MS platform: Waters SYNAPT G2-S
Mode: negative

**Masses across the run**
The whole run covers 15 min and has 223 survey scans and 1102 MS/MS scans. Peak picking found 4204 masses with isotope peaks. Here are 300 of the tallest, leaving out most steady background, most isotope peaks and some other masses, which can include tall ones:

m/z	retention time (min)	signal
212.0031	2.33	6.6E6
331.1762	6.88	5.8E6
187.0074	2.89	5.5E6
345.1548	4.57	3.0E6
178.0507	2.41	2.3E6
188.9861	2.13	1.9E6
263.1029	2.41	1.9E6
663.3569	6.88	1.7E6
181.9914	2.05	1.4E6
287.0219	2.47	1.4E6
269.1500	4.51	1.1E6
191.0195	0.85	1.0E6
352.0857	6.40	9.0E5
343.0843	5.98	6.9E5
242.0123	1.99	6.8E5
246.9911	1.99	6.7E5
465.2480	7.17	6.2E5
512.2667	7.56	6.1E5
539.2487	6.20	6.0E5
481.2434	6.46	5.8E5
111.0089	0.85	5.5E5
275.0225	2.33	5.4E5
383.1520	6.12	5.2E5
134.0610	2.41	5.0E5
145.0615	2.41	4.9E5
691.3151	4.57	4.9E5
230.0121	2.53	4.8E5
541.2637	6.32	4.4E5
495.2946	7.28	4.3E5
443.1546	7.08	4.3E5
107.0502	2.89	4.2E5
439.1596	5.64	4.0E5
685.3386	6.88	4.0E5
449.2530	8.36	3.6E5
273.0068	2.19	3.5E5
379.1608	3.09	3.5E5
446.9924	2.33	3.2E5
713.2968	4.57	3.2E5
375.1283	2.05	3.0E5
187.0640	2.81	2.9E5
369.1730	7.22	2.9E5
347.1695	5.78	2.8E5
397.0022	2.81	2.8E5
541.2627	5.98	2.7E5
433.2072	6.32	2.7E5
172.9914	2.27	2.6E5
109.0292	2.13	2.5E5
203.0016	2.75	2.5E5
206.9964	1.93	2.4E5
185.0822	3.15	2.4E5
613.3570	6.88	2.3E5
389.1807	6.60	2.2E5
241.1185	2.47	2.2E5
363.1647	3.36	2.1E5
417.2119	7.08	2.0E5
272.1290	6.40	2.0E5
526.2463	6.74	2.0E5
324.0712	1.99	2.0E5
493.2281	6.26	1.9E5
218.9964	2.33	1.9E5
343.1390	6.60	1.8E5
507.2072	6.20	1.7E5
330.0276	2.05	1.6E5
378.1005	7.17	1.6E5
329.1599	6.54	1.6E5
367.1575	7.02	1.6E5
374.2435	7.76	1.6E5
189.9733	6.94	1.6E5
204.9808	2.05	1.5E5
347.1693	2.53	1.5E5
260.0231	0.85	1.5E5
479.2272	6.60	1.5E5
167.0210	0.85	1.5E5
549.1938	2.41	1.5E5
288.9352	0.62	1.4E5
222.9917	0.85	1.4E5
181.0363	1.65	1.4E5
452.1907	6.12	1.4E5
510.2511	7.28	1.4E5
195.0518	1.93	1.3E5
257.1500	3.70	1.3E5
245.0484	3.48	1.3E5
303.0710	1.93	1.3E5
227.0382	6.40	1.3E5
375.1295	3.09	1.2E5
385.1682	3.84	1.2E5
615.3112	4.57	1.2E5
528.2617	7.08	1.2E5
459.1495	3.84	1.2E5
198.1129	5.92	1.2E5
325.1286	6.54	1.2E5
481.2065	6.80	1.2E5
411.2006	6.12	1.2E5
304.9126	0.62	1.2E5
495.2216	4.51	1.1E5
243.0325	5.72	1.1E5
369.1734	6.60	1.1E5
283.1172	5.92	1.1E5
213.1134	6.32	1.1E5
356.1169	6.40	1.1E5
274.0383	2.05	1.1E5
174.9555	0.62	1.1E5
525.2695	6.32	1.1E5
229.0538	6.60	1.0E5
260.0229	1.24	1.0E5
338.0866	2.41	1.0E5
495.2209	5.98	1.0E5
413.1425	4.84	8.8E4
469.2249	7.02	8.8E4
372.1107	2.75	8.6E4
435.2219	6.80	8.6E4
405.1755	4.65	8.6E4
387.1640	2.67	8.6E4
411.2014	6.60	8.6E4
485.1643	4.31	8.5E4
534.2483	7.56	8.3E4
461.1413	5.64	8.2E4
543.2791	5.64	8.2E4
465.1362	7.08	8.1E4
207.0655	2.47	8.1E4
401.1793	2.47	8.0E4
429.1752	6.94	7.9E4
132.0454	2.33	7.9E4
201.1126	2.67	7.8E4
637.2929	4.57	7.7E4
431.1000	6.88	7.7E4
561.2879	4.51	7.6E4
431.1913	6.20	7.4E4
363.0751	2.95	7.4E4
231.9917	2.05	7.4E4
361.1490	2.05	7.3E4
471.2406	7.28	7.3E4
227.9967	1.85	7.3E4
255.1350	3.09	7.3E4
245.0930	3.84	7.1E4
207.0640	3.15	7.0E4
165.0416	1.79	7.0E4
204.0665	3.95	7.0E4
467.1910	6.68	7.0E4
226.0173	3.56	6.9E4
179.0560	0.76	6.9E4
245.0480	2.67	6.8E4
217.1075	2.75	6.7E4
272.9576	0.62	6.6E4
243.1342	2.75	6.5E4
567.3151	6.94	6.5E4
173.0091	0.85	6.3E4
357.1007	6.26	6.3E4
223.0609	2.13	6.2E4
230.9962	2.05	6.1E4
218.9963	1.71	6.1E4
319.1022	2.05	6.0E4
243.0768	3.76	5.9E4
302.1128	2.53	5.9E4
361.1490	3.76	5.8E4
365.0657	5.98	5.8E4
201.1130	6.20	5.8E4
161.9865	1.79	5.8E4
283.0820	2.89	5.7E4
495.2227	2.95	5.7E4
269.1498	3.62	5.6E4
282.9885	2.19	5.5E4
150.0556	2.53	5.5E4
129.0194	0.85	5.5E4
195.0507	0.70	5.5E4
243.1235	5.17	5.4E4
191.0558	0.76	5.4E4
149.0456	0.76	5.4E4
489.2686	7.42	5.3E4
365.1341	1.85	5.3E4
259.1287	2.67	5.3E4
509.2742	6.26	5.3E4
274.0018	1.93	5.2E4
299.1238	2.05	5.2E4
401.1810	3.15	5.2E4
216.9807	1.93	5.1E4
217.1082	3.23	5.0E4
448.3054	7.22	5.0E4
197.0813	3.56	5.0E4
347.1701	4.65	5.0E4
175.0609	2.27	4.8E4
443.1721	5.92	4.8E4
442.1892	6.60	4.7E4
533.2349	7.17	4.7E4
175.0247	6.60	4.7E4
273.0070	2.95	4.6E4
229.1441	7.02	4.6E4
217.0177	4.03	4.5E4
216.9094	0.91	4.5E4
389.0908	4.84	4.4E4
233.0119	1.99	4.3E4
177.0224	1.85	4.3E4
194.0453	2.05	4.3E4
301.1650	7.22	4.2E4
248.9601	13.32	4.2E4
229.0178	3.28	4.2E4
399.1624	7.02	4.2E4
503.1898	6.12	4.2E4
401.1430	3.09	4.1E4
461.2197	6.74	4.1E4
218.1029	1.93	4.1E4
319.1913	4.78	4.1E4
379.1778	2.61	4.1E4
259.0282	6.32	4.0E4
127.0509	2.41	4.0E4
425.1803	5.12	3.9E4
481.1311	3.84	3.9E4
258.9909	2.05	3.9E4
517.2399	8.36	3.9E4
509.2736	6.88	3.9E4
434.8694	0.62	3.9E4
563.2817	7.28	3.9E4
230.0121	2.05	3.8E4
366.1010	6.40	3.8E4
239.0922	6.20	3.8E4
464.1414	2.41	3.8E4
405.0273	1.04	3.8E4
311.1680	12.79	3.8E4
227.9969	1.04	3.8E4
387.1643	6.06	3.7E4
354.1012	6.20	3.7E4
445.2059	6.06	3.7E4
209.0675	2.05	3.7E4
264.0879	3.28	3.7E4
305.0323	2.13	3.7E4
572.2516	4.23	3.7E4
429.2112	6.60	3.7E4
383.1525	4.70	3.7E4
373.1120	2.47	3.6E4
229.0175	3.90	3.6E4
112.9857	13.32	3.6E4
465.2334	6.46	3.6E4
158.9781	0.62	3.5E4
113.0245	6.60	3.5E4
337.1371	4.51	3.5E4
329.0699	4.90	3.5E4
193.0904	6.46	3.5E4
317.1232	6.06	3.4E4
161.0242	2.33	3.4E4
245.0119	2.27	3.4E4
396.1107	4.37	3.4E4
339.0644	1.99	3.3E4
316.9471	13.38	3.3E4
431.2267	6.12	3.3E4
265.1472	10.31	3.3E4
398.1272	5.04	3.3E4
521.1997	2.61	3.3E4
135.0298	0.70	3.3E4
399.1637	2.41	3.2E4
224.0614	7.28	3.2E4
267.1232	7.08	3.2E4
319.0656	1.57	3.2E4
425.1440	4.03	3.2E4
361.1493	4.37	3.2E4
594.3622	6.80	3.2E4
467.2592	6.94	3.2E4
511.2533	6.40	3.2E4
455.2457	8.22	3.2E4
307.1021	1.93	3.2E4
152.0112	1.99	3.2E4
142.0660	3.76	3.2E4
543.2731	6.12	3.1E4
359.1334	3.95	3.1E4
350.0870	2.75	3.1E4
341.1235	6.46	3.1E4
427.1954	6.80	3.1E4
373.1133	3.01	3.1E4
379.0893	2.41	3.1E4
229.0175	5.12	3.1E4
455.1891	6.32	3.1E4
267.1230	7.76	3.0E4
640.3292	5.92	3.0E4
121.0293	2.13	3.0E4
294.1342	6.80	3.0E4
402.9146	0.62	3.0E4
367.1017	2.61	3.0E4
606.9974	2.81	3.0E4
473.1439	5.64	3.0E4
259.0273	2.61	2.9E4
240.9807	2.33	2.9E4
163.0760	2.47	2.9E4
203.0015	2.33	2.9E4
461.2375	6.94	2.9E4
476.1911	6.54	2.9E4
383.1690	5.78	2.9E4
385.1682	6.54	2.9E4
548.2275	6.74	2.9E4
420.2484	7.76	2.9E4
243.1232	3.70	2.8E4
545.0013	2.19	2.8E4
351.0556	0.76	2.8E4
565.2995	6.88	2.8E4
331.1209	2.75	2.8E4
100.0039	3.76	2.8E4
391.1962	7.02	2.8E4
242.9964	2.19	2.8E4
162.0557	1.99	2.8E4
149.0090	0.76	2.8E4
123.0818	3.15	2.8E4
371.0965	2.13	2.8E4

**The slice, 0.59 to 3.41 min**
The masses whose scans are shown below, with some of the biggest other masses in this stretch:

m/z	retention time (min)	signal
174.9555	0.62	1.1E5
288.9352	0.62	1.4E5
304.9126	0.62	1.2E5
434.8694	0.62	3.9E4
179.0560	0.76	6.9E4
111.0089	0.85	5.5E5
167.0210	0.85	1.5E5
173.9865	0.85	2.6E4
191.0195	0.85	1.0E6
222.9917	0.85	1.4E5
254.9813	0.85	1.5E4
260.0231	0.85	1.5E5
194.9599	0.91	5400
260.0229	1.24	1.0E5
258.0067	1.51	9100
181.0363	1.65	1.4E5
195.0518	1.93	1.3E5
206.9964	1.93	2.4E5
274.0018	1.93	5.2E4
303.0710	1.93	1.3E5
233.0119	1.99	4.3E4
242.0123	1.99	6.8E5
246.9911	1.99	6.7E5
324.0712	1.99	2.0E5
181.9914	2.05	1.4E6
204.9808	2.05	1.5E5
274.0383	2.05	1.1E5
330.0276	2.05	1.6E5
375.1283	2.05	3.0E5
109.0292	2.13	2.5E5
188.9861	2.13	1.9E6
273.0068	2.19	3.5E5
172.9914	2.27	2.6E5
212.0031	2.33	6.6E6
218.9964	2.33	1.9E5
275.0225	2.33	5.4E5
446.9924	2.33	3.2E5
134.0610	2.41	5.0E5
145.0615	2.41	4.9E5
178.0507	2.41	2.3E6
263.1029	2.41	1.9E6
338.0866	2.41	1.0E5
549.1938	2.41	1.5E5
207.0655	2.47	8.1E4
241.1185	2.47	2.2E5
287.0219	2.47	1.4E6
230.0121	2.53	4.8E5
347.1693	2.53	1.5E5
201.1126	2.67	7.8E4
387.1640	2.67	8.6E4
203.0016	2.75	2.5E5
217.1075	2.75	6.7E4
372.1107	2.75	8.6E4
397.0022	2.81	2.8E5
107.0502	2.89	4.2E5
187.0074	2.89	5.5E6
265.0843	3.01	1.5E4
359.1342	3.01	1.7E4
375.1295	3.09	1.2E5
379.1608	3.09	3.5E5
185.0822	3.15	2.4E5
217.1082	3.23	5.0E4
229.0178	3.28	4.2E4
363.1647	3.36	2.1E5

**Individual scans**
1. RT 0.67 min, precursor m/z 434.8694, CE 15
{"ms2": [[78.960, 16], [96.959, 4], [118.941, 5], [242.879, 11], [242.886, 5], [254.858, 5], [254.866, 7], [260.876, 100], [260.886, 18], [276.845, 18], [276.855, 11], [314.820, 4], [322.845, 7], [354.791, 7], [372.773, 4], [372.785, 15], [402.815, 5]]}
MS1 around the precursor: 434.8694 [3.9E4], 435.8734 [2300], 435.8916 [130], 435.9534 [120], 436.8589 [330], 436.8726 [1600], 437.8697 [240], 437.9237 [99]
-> Reads as inorganic or metal-containing ion. This scan alone may not settle the call. (p = 0.69)

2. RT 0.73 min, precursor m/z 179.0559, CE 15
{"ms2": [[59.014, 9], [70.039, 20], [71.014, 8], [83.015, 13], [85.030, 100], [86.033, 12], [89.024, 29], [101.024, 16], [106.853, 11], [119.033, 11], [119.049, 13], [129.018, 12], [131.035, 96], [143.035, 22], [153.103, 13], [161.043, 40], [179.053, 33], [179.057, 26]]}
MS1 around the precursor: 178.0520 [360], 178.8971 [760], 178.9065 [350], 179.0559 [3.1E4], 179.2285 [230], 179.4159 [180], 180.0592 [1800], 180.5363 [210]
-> Fragment formulas: 143.035 C6H7O4-, 131.035 C5H7O4-, 101.024 C4H5O3-, 89.024 C3H5O3-, 85.030 C4H5O2-, 83.015 C4H3O2-. Composition C6H11O6-; not identified further. (p = 1.00)

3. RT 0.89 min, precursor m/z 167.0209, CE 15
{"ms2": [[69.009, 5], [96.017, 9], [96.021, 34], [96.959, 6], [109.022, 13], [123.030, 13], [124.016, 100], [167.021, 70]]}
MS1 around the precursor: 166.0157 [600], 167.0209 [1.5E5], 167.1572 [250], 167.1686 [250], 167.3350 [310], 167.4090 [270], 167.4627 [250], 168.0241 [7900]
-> Fragments: 124.016 C4H2N3O2-, 96.021 C3H2N3O-, 69.009 C2HN2O-. Best structure, with high confidence: Uric acid, O=c1[nH]c(=O)c2[nH]c(O)nc2[nH]1 (C5H4N4O3, [M-H]-). (p = 0.90). Class: Imidazopyrimidines.
Possible structures for C5H4N4O3 [M-H]- (probability):
90% Uric acid, O=c1[nH]c(=O)c2[nH]c(O)nc2[nH]1
10% something else

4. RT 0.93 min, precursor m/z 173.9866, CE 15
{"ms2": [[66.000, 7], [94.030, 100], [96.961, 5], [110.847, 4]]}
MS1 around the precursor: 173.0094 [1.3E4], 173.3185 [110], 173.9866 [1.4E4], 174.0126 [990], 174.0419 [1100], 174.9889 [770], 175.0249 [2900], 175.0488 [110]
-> Likely formula C5H5NO4S ([M-H]-, ion C5H4NO4S-). (p = 0.90)

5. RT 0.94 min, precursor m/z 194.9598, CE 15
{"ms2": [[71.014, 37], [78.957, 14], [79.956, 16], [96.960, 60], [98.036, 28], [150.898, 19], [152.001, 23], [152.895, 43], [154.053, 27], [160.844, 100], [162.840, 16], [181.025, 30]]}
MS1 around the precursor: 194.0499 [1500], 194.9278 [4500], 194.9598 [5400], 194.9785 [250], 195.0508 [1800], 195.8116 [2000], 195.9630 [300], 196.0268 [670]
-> Tentative composition C4H3O7S-. Another ion of the same compound would help confirm this. Much of the strong signal is not assigned to this ion. The spectrum may be mixed.

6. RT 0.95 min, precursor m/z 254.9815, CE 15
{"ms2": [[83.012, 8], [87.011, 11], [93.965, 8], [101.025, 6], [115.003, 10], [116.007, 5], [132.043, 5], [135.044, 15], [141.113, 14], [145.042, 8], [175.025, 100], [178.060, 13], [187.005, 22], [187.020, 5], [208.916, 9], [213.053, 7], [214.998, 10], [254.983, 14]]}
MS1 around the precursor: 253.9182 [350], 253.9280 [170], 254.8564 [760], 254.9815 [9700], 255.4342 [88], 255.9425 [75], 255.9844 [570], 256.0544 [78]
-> Mass differences fit SO3 to 175.025. Likely formula C6H8O9S ([M-H]-, ion C6H7O9S-). This scan alone may not settle the call. (p = 0.70).
Possible structures for C6H8O9S [M-H]- (probability):
21% ascorbic acid 2-sulfate, O=C1OC(C(O)CO)C(O)=C1OS(=O)(=O)O
79% something else

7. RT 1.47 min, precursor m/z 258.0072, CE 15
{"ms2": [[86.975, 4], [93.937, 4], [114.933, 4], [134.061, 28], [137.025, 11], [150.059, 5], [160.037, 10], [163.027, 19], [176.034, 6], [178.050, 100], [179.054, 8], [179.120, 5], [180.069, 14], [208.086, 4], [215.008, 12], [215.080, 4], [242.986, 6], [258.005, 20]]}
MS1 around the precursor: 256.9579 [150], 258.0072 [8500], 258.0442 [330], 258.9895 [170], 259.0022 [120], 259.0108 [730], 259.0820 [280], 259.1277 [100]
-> Mass differences fit SO3 to 178.050. Peaks explained: 178.050 C9H8NO3-, 176.034 C9H6NO3-, 137.025 C7H5O3-, 134.061 C8H8NO-. Likely formula C9H9NO6S ([M-H]-, ion C9H8NO6S-). (p = 0.74)

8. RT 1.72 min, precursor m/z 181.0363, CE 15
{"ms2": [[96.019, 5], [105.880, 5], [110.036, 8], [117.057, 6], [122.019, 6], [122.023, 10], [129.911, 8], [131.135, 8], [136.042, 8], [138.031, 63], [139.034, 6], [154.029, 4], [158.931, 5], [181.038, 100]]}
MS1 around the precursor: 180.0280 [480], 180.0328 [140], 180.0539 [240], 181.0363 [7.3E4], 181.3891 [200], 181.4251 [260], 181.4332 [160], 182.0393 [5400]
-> Peaks explained: 138.031 C5H4N3O2-, 110.036 C4H4N3O-, 96.019 C3H2N3O-. Composition C6H5N4O3-; not identified further. (p = 0.97)

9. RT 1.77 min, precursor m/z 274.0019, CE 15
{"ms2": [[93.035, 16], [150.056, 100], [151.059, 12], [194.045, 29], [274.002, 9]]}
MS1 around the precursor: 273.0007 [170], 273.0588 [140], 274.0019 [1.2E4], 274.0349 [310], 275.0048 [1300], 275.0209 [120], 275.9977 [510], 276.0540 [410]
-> Fragments: 194.045 C9H8NO4-, 150.056 C8H8NO2-, 93.035 C6H5O-. [M-H]- of 4-Hydroxyhippuric acid sulfate (C9H9NO7S); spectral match. O=C(O)CN=C(O)c1cccc(OS(=O)(=O)O)c1. Class: Organic acids and derivatives / Carboxylic acids and derivatives.

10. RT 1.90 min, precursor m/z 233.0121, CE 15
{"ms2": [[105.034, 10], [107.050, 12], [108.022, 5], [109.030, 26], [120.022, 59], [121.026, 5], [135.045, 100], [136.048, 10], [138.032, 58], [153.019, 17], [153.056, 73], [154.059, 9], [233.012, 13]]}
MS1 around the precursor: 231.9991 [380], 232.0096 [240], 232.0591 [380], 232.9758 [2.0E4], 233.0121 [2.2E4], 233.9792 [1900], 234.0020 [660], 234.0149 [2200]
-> Fragments: 153.056 C8H9O3-, 153.019 C7H5O4-, 135.045 C8H7O2-, 109.030 C6H5O2-. Likely formula C8H10O6S ([M-H]-, ion C8H9O6S-). (p = 0.98). Class: Organic sulfuric acids and derivatives.
Possible structures for C8H10O6S [M-H]- (probability):
47% vanillyl alcohol 4-sulfate, COc1cc(CO)ccc1OS(=O)(=O)O
53% something else

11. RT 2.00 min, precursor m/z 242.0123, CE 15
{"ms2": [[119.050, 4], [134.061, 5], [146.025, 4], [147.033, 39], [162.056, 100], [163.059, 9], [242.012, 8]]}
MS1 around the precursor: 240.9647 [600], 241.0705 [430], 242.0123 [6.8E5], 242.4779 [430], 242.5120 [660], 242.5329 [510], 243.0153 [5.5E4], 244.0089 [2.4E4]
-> Fragments: 162.056 C9H8NO2-, 134.061 C8H8NO-, 119.050 C8H7O-. Likely formula C9H9NO5S ([M-H]-, ion C9H8NO5S-). (p = 0.98). Class: Organic sulfuric acids and derivatives.
Possible structures for C9H9NO5S [M-H]- (probability):
13% CC1C(=O)Nc2ccc(OS(=O)(=O)O)cc21 (in silico)
7% 1-methyl-5,6-dioxo-2,3-dihydroindole-2-sulfonic acid, CN1C2=CC(=O)C(=O)C=C2CC1S(=O)(=O)O
80% something else

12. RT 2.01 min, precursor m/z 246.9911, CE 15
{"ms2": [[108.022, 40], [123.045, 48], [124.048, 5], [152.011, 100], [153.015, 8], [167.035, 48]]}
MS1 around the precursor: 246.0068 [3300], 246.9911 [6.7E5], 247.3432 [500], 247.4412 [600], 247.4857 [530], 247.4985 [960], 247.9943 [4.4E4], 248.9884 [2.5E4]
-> Fragment formulas: 167.035 C8H7O4-, 123.045 C7H7O2-. Likely formula C8H8O7S ([M-H]-, ion C8H7O7S-). (p = 0.98). Class: Benzene and substituted derivatives.
Possible structures for C8H8O7S [M-H]- (probability):
19% vanillic acid sulfateacid lactone, COc1cc(C(=O)O)ccc1OS(=O)(=O)O
16% 4-methoxy-3-(sulfooxy)benzoic acid, COc1ccc(C(=O)O)cc1OS(=O)(=O)O
65% something else

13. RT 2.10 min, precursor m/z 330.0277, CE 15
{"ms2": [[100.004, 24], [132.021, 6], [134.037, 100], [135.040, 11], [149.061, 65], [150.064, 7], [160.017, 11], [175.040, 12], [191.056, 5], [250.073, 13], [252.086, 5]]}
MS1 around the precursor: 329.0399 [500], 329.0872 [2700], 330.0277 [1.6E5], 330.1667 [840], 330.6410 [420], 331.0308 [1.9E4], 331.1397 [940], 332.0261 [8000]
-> Fragment formulas: 250.073 C12H12NO5-, 175.040 C10H7O3-, 149.061 C9H9O2-, 100.004 C3H2NO3-. Likely formula C12H13NO8S ([M-H]-, ion C12H12NO8S-). (p = 0.97) Class: Carboxylic acids and derivatives.

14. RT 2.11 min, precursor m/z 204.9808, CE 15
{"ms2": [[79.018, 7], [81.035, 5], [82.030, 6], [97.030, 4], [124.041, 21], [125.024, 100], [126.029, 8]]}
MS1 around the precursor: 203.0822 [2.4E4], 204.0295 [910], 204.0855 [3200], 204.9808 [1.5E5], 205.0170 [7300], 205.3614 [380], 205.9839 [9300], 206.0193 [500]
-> Assigned ions: 125.024 C6H5O3-, 81.035 C5H5O-, 79.018 C5H3O-. Likely formula C6H6O6S ([M-H]-, ion C6H5O6S-). (p = 0.92). Class: Organic sulfuric acids and derivatives.
Possible structures for C6H6O6S [M-H]- (probability):
6% Pyrogallol-2-O-sulfate, O=S(=O)(O)Oc1c(O)cccc1O
6% 4-hydroxycatechol sulfate, O=S(=O)(O)Oc1cc(O)ccc1O
4% Pyrogallol-1-O-sulphate, O=S(=O)(O)Oc1cccc(O)c1O
4% (3,4-dihydroxyphenyl) hydrogen sulfate, O=S(=O)(O)Oc1ccc(O)c(O)c1 (in silico)
80% something else

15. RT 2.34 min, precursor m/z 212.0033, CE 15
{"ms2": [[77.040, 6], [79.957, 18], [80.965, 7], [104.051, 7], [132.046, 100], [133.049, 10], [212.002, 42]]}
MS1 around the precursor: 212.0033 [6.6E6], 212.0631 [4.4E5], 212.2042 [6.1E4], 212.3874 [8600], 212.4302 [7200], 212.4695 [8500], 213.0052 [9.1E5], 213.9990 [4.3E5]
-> Assigned product ions: 132.046 C8H6NO-, 104.051 C7H6N-, 80.965 HO3S-. Composition C8H6NO4S-; not identified further. (p = 0.99)

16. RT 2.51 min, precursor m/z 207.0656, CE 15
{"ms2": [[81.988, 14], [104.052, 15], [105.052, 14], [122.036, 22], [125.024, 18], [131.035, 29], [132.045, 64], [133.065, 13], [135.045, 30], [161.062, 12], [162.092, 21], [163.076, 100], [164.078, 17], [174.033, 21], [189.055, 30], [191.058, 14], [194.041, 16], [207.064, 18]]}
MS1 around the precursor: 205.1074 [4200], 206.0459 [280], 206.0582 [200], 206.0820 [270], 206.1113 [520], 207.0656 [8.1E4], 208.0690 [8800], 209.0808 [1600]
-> Peaks explained: 189.055 C11H9O3-, 163.076 C10H11O2-, 135.045 C8H7O2-. Composition C11H11O4-; not identified further. Possibly formed in the source. (p = 0.91)

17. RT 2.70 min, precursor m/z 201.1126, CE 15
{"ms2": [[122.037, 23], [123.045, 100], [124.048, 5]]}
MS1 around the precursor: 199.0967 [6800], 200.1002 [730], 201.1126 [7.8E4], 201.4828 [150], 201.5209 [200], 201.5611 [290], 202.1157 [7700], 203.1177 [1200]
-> Composition C10H17O4-; not identified further. (p = 0.97)

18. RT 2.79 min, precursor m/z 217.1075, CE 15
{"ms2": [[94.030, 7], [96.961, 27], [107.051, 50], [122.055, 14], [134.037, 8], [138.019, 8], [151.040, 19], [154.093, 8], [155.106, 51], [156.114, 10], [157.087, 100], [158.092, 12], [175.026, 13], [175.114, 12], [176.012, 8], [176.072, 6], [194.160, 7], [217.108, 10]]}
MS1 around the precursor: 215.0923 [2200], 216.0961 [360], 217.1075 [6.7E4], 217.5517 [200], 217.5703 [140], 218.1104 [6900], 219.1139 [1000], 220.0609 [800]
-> Assigned ions: 157.087 C8H13O3-, 107.051 C7H7O-. Composition C10H17O5-; not identified further. (p = 0.96)

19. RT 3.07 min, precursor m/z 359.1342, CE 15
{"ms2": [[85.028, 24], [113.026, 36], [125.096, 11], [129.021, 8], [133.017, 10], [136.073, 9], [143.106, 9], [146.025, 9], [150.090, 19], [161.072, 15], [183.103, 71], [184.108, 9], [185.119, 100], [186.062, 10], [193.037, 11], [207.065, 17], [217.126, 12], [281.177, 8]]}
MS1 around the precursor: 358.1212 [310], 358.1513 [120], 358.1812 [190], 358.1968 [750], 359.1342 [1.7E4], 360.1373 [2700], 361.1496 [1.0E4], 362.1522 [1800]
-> Assigned ions: 207.065 C11H11O4-, 193.037 C6H9O7-, 185.119 C10H17O3-, 183.103 C10H15O3-. Composition C16H23O9-; not identified further. (p = 0.93)

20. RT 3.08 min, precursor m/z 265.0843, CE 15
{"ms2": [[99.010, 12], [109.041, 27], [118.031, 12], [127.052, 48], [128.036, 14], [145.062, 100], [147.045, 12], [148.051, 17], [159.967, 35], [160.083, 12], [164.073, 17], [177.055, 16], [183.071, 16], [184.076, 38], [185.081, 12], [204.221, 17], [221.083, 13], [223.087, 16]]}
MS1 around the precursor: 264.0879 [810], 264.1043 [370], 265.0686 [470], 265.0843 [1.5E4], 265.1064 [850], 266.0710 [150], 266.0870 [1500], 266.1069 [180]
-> Ranked ion formulas (unconfirmed): C12H13N2O5- 0.28. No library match.

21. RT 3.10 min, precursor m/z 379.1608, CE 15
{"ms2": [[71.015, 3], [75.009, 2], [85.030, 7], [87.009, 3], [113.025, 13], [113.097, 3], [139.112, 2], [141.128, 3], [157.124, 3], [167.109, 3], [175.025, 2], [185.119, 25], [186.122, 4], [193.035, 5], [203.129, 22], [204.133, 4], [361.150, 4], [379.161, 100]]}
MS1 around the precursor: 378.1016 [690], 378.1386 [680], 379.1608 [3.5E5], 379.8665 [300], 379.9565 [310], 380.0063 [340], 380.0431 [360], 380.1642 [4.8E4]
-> Peaks explained: 361.150 C16H25O9-, 203.129 C10H19O4-, 193.035 C6H9O7-, 185.119 C10H17O3-, 113.025 C5H5O3-, 85.030 C4H5O2-. Likely formula C16H28O10 ([M-H]-, ion C16H27O10-). (p = 0.94)

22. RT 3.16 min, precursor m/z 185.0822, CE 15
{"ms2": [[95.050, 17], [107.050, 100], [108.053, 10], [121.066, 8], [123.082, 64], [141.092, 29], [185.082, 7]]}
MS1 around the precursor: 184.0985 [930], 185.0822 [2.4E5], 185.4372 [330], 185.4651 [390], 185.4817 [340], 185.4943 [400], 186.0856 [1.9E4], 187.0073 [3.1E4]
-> Assigned product ions: 123.082 C8H11O-, 107.050 C7H7O-. Likely formula C9H14O4 ([M-H]-, ion C9H13O4-). (p = 0.91).
Possible structures for C9H14O4 [M-H]- (probability):
6% 1,1-Cyclopentanediacetic acid, O=C(O)CC1(CC(=O)O)CCCC1
4% 2-[3-(carboxymethyl)cyclopentyl]acetic acid, O=C(O)CC1CCC(CC(=O)O)C1
90% something else

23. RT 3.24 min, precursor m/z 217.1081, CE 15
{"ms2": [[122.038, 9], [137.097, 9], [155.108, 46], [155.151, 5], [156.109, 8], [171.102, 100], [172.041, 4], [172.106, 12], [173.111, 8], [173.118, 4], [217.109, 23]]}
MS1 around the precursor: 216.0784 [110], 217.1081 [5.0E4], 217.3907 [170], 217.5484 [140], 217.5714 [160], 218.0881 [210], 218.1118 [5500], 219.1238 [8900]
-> Composition C10H17O5-; not identified further. (p = 1.00)

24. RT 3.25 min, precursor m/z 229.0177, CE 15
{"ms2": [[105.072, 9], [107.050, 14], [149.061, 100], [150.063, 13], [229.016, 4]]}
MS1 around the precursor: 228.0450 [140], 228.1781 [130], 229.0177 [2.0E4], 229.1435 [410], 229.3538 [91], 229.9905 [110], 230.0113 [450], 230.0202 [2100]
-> Peaks explained: 149.061 C9H9O2-, 107.050 C7H7O-. Likely formula C9H10O5S ([M-H]-, ion C9H9O5S-). (p = 0.97). Class: Organic sulfuric acids and derivatives.
Possible structures for C9H10O5S [M-H]- (probability):
14% CC=Cc1cc(O)cc(OS(=O)(=O)O)c1 (in silico)
86% something else

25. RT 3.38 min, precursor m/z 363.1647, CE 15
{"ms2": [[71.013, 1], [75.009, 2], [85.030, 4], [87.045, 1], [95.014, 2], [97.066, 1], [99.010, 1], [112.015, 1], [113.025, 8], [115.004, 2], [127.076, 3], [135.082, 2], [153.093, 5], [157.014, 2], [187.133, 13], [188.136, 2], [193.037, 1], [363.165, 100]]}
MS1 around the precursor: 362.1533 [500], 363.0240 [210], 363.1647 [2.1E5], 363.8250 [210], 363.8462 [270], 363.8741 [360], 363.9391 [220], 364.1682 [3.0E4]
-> Assigned ions: 187.133 C10H19O3-, 153.093 C9H13O2-, 113.025 C5H5O3-. Likely formula C16H28O9 ([M-H]-, ion C16H27O9-). (p = 0.98)

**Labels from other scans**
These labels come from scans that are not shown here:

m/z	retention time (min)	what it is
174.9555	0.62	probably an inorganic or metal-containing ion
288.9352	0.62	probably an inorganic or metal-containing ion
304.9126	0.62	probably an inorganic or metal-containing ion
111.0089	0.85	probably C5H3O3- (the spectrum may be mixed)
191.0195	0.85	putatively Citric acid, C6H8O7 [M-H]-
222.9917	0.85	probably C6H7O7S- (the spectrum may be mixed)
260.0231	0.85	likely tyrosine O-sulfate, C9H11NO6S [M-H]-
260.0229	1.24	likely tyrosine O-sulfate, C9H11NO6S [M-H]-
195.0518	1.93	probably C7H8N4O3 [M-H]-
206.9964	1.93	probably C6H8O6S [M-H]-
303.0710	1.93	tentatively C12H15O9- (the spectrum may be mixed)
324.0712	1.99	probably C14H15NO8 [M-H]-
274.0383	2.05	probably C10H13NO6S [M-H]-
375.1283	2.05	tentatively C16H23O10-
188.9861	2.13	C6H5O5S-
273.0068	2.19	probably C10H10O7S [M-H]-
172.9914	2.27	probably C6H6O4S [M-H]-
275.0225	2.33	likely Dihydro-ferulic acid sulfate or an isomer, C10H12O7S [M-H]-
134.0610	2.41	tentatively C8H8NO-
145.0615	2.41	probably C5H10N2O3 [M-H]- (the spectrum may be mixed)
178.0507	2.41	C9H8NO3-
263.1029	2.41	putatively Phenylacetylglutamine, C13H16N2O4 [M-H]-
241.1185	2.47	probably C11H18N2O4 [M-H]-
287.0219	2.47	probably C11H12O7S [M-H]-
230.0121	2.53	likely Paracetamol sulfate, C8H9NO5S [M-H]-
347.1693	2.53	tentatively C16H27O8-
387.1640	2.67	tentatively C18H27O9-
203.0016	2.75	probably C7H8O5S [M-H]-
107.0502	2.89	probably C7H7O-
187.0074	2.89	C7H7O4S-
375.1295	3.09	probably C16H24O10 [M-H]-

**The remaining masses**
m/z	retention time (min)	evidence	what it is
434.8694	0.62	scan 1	probably an inorganic or metal-containing ion
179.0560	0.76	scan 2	C6H11O6-
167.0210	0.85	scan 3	Uric acid, C5H4N4O3 [M-H]-
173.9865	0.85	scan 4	probably C5H5NO4S [M-H]-
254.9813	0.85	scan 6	probably C6H8O9S [M-H]-
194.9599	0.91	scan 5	tentatively C4H3O7S- (the spectrum may be mixed)
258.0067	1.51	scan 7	probably C9H9NO6S [M-H]-
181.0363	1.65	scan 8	C6H5N4O3-
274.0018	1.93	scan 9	putatively 4-Hydroxyhippuric acid sulfate, C9H9NO7S [M-H]-
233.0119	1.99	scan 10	probably C8H10O6S [M-H]-
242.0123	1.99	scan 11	probably C9H9NO5S [M-H]-
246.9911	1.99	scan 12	probably C8H8O7S [M-H]-
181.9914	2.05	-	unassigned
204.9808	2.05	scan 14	probably C6H6O6S [M-H]-
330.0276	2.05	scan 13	probably C12H13NO8S [M-H]-
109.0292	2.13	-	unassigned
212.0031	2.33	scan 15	C8H6NO4S-
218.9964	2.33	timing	probably [M+HCOO]- of the molecule that gives 172.9914 (C6H6O4S)
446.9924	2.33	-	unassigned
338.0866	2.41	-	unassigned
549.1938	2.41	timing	probably [2M+Na-2H]- of the molecule that gives 263.1029 (putatively Phenylacetylglutamine)
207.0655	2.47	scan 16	C11H11O4-
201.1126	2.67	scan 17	C10H17O4-
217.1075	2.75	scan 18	C10H17O5-
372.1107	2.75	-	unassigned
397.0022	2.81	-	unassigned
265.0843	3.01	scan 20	unassigned
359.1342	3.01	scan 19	C16H23O9-
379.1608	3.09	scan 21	probably C16H28O10 [M-H]-
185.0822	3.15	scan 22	probably C9H14O4 [M-H]-
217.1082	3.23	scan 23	C10H17O5-
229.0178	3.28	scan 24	probably C9H10O5S [M-H]-
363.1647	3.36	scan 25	probably C16H28O9 [M-H]-

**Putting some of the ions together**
- At 2.27 min, 2 masses probably come from one molecule, C6H6O4S: 172.9914 [M-H]- and 218.9964 [M+HCOO]-.
- At 2.41 min, 2 masses probably come from one molecule, putatively Phenylacetylglutamine (C13H16N2O4): 263.1029 [M-H]- and 549.1938 [2M+Na-2H]-.